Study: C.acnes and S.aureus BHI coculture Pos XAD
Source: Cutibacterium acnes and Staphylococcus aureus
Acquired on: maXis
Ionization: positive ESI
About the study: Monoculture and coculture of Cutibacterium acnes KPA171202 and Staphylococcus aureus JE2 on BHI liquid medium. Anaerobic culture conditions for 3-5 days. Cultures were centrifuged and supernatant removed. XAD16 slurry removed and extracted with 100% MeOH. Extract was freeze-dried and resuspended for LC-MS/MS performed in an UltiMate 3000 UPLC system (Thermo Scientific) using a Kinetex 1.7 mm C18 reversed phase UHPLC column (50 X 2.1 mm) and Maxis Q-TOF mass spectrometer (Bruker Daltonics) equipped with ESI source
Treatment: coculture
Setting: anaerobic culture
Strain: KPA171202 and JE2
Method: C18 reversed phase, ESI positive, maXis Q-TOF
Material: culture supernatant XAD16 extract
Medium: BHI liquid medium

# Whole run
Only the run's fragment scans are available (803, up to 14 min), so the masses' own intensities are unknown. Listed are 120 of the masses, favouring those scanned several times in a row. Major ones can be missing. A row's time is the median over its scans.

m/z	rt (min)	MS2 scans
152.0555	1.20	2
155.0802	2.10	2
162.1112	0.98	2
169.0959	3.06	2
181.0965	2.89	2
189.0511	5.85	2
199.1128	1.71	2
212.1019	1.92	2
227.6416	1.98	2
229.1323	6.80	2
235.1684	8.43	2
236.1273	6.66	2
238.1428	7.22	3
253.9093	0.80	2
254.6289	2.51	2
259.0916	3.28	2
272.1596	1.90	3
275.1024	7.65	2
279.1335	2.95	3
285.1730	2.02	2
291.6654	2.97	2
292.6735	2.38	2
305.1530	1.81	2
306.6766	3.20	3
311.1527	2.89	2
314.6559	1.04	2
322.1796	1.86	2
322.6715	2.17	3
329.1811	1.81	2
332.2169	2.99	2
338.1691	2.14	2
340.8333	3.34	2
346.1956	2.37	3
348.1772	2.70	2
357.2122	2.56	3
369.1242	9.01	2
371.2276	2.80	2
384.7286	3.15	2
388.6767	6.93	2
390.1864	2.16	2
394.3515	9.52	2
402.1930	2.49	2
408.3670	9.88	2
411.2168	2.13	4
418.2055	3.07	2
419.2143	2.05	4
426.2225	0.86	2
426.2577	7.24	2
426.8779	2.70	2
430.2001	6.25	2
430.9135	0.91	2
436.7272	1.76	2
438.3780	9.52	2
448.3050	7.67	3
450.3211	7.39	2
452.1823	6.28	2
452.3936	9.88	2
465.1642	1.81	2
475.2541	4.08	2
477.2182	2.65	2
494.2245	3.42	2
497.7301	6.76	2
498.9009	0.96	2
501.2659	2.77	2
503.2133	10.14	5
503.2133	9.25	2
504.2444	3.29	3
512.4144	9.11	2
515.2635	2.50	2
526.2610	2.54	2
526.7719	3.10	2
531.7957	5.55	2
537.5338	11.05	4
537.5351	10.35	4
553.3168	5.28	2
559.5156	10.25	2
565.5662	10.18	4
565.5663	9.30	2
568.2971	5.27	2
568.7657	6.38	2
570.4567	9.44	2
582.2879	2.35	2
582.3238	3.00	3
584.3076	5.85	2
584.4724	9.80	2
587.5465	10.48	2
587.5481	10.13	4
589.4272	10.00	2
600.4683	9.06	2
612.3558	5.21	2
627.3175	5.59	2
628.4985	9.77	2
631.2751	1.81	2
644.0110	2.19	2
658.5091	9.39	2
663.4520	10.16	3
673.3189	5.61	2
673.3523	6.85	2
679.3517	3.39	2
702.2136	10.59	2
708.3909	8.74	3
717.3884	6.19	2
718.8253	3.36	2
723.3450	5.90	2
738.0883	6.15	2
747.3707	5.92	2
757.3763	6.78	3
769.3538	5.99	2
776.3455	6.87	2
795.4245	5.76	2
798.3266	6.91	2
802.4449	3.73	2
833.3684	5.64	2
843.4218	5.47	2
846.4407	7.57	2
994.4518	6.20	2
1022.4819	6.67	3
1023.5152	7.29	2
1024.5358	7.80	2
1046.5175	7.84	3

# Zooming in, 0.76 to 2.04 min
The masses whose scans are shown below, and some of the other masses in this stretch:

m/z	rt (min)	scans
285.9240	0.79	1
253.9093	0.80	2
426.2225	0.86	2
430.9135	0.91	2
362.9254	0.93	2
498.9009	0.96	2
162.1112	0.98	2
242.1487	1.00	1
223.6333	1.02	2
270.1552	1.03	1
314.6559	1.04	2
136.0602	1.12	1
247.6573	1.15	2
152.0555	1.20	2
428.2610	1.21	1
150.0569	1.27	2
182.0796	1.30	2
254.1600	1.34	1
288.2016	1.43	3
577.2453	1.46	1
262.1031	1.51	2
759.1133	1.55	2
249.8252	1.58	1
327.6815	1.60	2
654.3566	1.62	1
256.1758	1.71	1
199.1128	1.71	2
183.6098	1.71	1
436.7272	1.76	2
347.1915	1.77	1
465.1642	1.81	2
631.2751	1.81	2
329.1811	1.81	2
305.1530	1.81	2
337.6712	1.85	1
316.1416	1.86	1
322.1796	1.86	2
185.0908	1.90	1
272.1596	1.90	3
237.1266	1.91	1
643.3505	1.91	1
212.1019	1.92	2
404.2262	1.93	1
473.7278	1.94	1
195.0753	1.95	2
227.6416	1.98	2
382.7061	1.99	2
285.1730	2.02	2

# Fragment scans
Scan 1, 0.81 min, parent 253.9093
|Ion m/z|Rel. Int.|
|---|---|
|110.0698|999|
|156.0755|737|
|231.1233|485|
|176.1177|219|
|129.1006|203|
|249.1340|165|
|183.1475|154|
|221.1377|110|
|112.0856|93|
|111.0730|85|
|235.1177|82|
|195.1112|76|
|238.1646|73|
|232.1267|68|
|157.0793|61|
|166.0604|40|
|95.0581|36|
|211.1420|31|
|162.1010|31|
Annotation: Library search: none. Formula: undetermined.

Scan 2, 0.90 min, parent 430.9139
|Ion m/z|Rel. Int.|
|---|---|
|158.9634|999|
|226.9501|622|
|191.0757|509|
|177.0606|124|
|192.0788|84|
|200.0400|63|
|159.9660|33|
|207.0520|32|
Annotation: Likely salt cluster ion. (p = 0.95)

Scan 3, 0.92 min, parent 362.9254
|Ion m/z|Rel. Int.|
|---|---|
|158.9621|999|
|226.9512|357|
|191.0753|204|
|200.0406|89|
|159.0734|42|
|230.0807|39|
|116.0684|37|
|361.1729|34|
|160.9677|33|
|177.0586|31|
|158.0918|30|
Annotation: Likely salt cluster ion. (p = 0.96)

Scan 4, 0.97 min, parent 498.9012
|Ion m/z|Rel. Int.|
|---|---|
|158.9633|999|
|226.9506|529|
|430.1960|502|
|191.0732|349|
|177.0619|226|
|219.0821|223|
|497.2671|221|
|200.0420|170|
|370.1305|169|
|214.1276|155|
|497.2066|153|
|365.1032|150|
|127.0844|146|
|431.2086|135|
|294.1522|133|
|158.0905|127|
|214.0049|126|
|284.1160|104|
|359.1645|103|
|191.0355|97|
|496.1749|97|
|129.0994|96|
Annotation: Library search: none. Formula: undetermined. Fragments with one fitting formula: 158.0905 C6H12N3O2+.

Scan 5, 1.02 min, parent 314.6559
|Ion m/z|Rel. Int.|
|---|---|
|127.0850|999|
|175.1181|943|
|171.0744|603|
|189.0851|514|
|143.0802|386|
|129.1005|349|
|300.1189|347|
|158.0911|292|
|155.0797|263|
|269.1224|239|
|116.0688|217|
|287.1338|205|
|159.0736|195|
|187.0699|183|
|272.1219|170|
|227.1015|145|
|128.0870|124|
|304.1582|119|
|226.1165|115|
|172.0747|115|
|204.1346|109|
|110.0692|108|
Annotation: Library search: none. Formula: undetermined.

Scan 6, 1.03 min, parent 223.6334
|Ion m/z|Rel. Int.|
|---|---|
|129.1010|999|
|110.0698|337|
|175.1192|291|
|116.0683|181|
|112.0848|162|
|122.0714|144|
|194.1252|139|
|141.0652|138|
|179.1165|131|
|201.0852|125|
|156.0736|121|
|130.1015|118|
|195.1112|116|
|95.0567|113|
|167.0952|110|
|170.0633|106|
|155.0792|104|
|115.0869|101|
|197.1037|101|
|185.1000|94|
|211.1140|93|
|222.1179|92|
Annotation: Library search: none. Formula: undetermined.

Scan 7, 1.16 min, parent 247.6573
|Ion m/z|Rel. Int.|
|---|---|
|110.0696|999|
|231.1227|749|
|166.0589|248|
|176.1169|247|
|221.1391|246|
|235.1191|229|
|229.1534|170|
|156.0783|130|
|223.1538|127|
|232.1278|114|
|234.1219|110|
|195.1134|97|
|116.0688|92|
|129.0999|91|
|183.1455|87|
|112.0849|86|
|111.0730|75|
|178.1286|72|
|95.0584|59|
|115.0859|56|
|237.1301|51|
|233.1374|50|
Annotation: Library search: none. Formula: undetermined.

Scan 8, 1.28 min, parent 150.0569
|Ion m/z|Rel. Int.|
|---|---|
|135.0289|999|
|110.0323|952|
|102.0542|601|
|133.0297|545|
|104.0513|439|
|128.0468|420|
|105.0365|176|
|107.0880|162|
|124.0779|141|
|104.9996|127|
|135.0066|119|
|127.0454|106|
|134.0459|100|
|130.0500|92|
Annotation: Ion formula C5H12NO2S+; adduct and structure open. Some main peaks are unassigned, so the spectrum may be mixed.

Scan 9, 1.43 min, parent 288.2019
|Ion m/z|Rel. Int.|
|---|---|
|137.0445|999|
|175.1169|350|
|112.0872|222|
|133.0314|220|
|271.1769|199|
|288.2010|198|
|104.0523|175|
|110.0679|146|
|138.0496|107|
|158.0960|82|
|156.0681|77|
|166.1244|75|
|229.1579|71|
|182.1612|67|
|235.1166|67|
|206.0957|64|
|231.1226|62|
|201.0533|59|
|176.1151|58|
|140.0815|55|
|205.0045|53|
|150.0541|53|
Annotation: Ion formula probably C12H26N5O3+. (p = 0.84). Likely class: Carboxylic acids and derivatives. A better scan would help confirm this.
Peaks: 288.2010 precursor | 175.1169 C6H15N4O2+ | 150.0541 C8H8NO2+ | 140.0815 C6H10N3O+ | 137.0445 C5H5N4O+

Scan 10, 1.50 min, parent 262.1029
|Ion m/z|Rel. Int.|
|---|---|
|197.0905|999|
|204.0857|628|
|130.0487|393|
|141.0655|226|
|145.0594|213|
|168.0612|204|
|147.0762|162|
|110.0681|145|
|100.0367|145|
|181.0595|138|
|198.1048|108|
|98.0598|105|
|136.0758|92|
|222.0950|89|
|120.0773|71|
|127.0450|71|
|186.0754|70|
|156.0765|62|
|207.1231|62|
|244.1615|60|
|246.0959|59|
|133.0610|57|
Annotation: Likely formula C9H15N3O6 ([M+H]+, ion C9H16N3O6+). (p = 0.79).
Possible structures for C9H15N3O6 [M+H]+ (probability): aspartylglutamine, NC(=O)CCC(NC(=O)C(N)CC(=O)O)C(=O)O, p=0.08 | gamma-Glutamylasparagine, NC(=O)CC(NC(=O)CCC(N)C(=O)O)C(=O)O, p=0.05 | something else, p=0.87
Peaks: 222.0950 C8H16NO6+ | 204.0857 C8H14NO5+ | 186.0754 C8H12NO4+ | 181.0595 C8H9N2O3+ | 147.0762 C5H11N2O3+ | 145.0594 C5H9N2O3+ | 141.0655 C6H9N2O2+ | 130.0487 C5H8NO3+ | 98.0598 C5H8NO+

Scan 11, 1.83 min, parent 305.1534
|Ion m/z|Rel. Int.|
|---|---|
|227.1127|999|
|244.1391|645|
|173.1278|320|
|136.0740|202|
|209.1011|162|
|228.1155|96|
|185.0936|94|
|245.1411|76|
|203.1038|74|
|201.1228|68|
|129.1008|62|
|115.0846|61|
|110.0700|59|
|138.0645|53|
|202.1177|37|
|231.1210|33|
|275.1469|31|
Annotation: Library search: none. Formula: undetermined. Fragments with one fitting formula: 138.0645 C6H8N3O+, 110.0700 C5H8N3+.

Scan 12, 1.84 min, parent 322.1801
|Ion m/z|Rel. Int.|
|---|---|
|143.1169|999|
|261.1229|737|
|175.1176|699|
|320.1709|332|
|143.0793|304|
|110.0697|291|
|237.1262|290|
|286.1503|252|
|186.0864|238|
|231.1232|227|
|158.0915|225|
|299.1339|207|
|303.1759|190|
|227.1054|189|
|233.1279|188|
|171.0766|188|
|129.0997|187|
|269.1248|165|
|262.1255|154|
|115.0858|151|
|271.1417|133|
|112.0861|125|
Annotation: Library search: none. Formula: undetermined. Fragments with one fitting formula: 115.0858 C5H11N2O+, 110.0697 C5H8N3+.

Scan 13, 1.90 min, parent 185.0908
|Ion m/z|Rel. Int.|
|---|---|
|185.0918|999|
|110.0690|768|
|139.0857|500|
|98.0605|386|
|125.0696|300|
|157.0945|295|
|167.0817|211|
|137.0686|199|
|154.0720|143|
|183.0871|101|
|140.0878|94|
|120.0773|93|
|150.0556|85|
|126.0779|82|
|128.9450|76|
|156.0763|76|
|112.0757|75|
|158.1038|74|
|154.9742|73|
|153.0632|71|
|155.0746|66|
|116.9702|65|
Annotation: Ion formula C8H13N2O3+; adduct and structure open. A better scan would help confirm this.

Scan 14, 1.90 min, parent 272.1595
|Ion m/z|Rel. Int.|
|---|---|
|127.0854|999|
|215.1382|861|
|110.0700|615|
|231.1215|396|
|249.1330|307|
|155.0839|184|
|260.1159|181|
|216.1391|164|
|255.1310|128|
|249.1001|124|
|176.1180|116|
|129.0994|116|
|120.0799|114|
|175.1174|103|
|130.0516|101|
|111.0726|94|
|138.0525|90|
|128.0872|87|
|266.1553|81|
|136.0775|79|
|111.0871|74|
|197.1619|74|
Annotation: Likely formula C12H21N3O4 ([M+H]+, ion C12H22N3O4+). (p = 0.85).
Possible structures for C12H21N3O4 [M+H]+ (probability): Gly-Pro-Val, CC(C)C(NC(=O)C1CCCN1C(=O)CN)C(=O)O, p=0.29 | something else, p=0.71
Peaks: 255.1310 C12H19N2O4+ | 215.1382 C10H19N2O3+ | 197.1619 C11H21N2O+ | 130.0516 C8H6N2+• | 127.0854 C6H11N2O+ | 120.0799 C8H10N+ | 110.0700 C5H8N3+

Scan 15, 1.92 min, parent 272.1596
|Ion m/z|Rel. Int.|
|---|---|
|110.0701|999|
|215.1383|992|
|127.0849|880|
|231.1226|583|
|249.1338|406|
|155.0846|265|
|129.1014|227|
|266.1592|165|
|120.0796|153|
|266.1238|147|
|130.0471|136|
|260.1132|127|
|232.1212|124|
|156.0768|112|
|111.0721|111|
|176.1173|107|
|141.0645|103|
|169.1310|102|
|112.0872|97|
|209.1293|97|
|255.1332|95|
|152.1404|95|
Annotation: Likely formula C12H21N3O4 ([M+H]+, ion C12H22N3O4+). (p = 0.86).
Possible structures for C12H21N3O4 [M+H]+ (probability): Gly-Pro-Val, CC(C)C(NC(=O)C1CCCN1C(=O)CN)C(=O)O, p=0.29 | something else, p=0.71
Peaks: 255.1332 C12H19N2O4+ | 215.1383 C10H19N2O3+ | 176.1173 C10H14N3+ | 141.0645 C6H9N2O2+ | 129.1014 C6H13N2O+ | 127.0849 C6H11N2O+ | 120.0796 C8H10N+ | 110.0701 C5H8N3+

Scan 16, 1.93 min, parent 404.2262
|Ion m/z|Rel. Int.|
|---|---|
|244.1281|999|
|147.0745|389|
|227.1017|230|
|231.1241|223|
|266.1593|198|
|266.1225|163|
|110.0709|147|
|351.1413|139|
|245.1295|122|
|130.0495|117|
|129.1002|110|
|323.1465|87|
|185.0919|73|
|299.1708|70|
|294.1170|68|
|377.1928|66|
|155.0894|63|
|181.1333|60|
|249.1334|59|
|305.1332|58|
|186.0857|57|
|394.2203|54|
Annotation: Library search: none. Formula: undetermined. Fragments with one fitting formula: 147.0745 C5H11N2O3+, 130.0495 C5H8NO3+.

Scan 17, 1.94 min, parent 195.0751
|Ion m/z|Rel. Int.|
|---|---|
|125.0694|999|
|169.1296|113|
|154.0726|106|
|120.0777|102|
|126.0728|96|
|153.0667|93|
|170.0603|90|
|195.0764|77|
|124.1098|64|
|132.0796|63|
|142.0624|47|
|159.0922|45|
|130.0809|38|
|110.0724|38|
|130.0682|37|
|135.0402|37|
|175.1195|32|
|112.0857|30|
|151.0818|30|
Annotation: Likely formula C9H10N2O3 ([M+H]+, ion C9H11N2O3+). A better scan would help confirm this. (p = 0.79).
Peaks: 195.0764 precursor | 154.0726 C7H10N2O2+• | 125.0694 C6H9N2O+

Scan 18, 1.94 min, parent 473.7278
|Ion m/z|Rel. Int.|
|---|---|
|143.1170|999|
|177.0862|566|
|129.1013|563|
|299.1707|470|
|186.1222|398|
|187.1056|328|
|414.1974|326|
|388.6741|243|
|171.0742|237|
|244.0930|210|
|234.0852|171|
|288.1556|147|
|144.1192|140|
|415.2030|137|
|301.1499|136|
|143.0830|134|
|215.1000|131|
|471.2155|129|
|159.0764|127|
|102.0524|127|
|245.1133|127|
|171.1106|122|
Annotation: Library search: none. Formula: undetermined. Fragments with one fitting formula: 143.1170 C7H15N2O+.

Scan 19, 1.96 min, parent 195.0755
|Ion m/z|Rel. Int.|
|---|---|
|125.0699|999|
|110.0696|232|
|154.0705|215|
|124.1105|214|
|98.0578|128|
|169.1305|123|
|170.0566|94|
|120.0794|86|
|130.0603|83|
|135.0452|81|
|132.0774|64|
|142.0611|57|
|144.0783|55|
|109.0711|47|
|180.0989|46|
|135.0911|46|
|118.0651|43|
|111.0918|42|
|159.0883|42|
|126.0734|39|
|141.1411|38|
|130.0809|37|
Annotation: Likely formula C9H10N2O3 ([M+H]+, ion C9H11N2O3+). A better scan would help confirm this. (p = 0.79).
Peaks: 125.0699 C6H9N2O+ | 120.0794 C8H10N+ | 118.0651 C8H8N+

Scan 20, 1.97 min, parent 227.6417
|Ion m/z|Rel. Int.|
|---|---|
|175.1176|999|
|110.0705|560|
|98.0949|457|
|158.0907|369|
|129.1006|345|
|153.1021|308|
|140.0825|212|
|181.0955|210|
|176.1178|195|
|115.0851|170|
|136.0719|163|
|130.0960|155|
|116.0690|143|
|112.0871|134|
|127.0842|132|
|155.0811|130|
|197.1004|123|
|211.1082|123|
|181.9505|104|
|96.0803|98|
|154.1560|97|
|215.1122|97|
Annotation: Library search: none. Formula: undetermined.

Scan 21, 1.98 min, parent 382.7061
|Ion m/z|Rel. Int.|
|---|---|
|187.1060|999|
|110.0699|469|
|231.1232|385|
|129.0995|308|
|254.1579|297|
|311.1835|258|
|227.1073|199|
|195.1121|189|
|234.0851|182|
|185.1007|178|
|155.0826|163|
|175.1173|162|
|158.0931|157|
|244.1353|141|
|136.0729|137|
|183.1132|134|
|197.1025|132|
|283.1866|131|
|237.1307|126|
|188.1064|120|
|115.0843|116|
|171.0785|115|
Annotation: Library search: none. Formula: undetermined. Fragments with one fitting formula: 110.0699 C5H8N3+.

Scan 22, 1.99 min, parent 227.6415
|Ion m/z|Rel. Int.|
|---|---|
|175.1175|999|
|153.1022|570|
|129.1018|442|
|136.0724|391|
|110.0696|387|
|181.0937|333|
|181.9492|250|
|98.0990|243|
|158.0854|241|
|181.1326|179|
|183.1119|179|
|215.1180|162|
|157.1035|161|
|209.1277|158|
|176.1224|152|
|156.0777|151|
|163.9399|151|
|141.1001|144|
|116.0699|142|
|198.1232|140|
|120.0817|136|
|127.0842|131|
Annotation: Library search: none. Formula: undetermined.

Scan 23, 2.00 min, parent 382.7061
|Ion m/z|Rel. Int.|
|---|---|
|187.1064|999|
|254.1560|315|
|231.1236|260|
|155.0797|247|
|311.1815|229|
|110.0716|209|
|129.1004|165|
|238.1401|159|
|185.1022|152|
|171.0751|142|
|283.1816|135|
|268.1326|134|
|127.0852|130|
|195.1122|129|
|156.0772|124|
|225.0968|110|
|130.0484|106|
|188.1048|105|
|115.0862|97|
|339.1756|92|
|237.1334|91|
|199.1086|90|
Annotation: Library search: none. Formula: undetermined. Fragments with one fitting formula: 130.0484 C5H8NO3+, 115.0862 C5H11N2O+.

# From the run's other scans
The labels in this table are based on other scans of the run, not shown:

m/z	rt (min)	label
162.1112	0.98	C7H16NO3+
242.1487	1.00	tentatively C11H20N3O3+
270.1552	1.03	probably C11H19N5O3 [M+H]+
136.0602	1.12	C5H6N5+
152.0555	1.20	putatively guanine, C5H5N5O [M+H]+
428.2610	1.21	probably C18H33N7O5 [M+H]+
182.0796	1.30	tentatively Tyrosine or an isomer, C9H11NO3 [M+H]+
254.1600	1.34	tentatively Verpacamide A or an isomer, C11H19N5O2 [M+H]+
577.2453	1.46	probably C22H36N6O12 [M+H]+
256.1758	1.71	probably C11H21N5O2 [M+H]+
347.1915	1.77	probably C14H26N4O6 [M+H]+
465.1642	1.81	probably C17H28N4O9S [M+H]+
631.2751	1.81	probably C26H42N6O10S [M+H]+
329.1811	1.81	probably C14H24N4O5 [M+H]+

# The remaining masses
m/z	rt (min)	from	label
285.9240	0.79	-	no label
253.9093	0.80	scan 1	no label
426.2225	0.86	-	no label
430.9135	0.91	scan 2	probably a salt cluster ion
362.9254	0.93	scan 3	probably a salt cluster ion
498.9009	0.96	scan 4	no label
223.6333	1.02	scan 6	no label
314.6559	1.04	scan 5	no label
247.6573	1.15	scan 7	no label
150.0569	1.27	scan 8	probably C5H12NO2S+ (the spectrum may be mixed)
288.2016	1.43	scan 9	tentatively C12H26N5O3+
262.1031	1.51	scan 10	probably C9H15N3O6 [M+H]+
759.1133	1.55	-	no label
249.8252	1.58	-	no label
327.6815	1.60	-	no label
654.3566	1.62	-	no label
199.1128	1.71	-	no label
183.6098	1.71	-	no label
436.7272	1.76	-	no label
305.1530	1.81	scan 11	no label
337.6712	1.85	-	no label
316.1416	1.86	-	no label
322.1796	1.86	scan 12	no label
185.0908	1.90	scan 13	probably C8H13N2O3+
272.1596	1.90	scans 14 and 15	probably C12H21N3O4 [M+H]+
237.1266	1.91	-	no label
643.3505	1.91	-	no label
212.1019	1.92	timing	probably [M+NH4]+ of the molecule that gives 195.0753 (C9H10N2O3)
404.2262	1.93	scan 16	no label
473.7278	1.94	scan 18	no label
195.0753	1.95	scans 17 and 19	probably C9H10N2O3 [M+H]+
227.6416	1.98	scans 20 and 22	no label
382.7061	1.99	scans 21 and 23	no label
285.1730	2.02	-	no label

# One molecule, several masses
- At 1.95 min, 2 masses probably come from one molecule, C9H10N2O3: 195.0753 [M+H]+ and 212.1019 [M+NH4]+.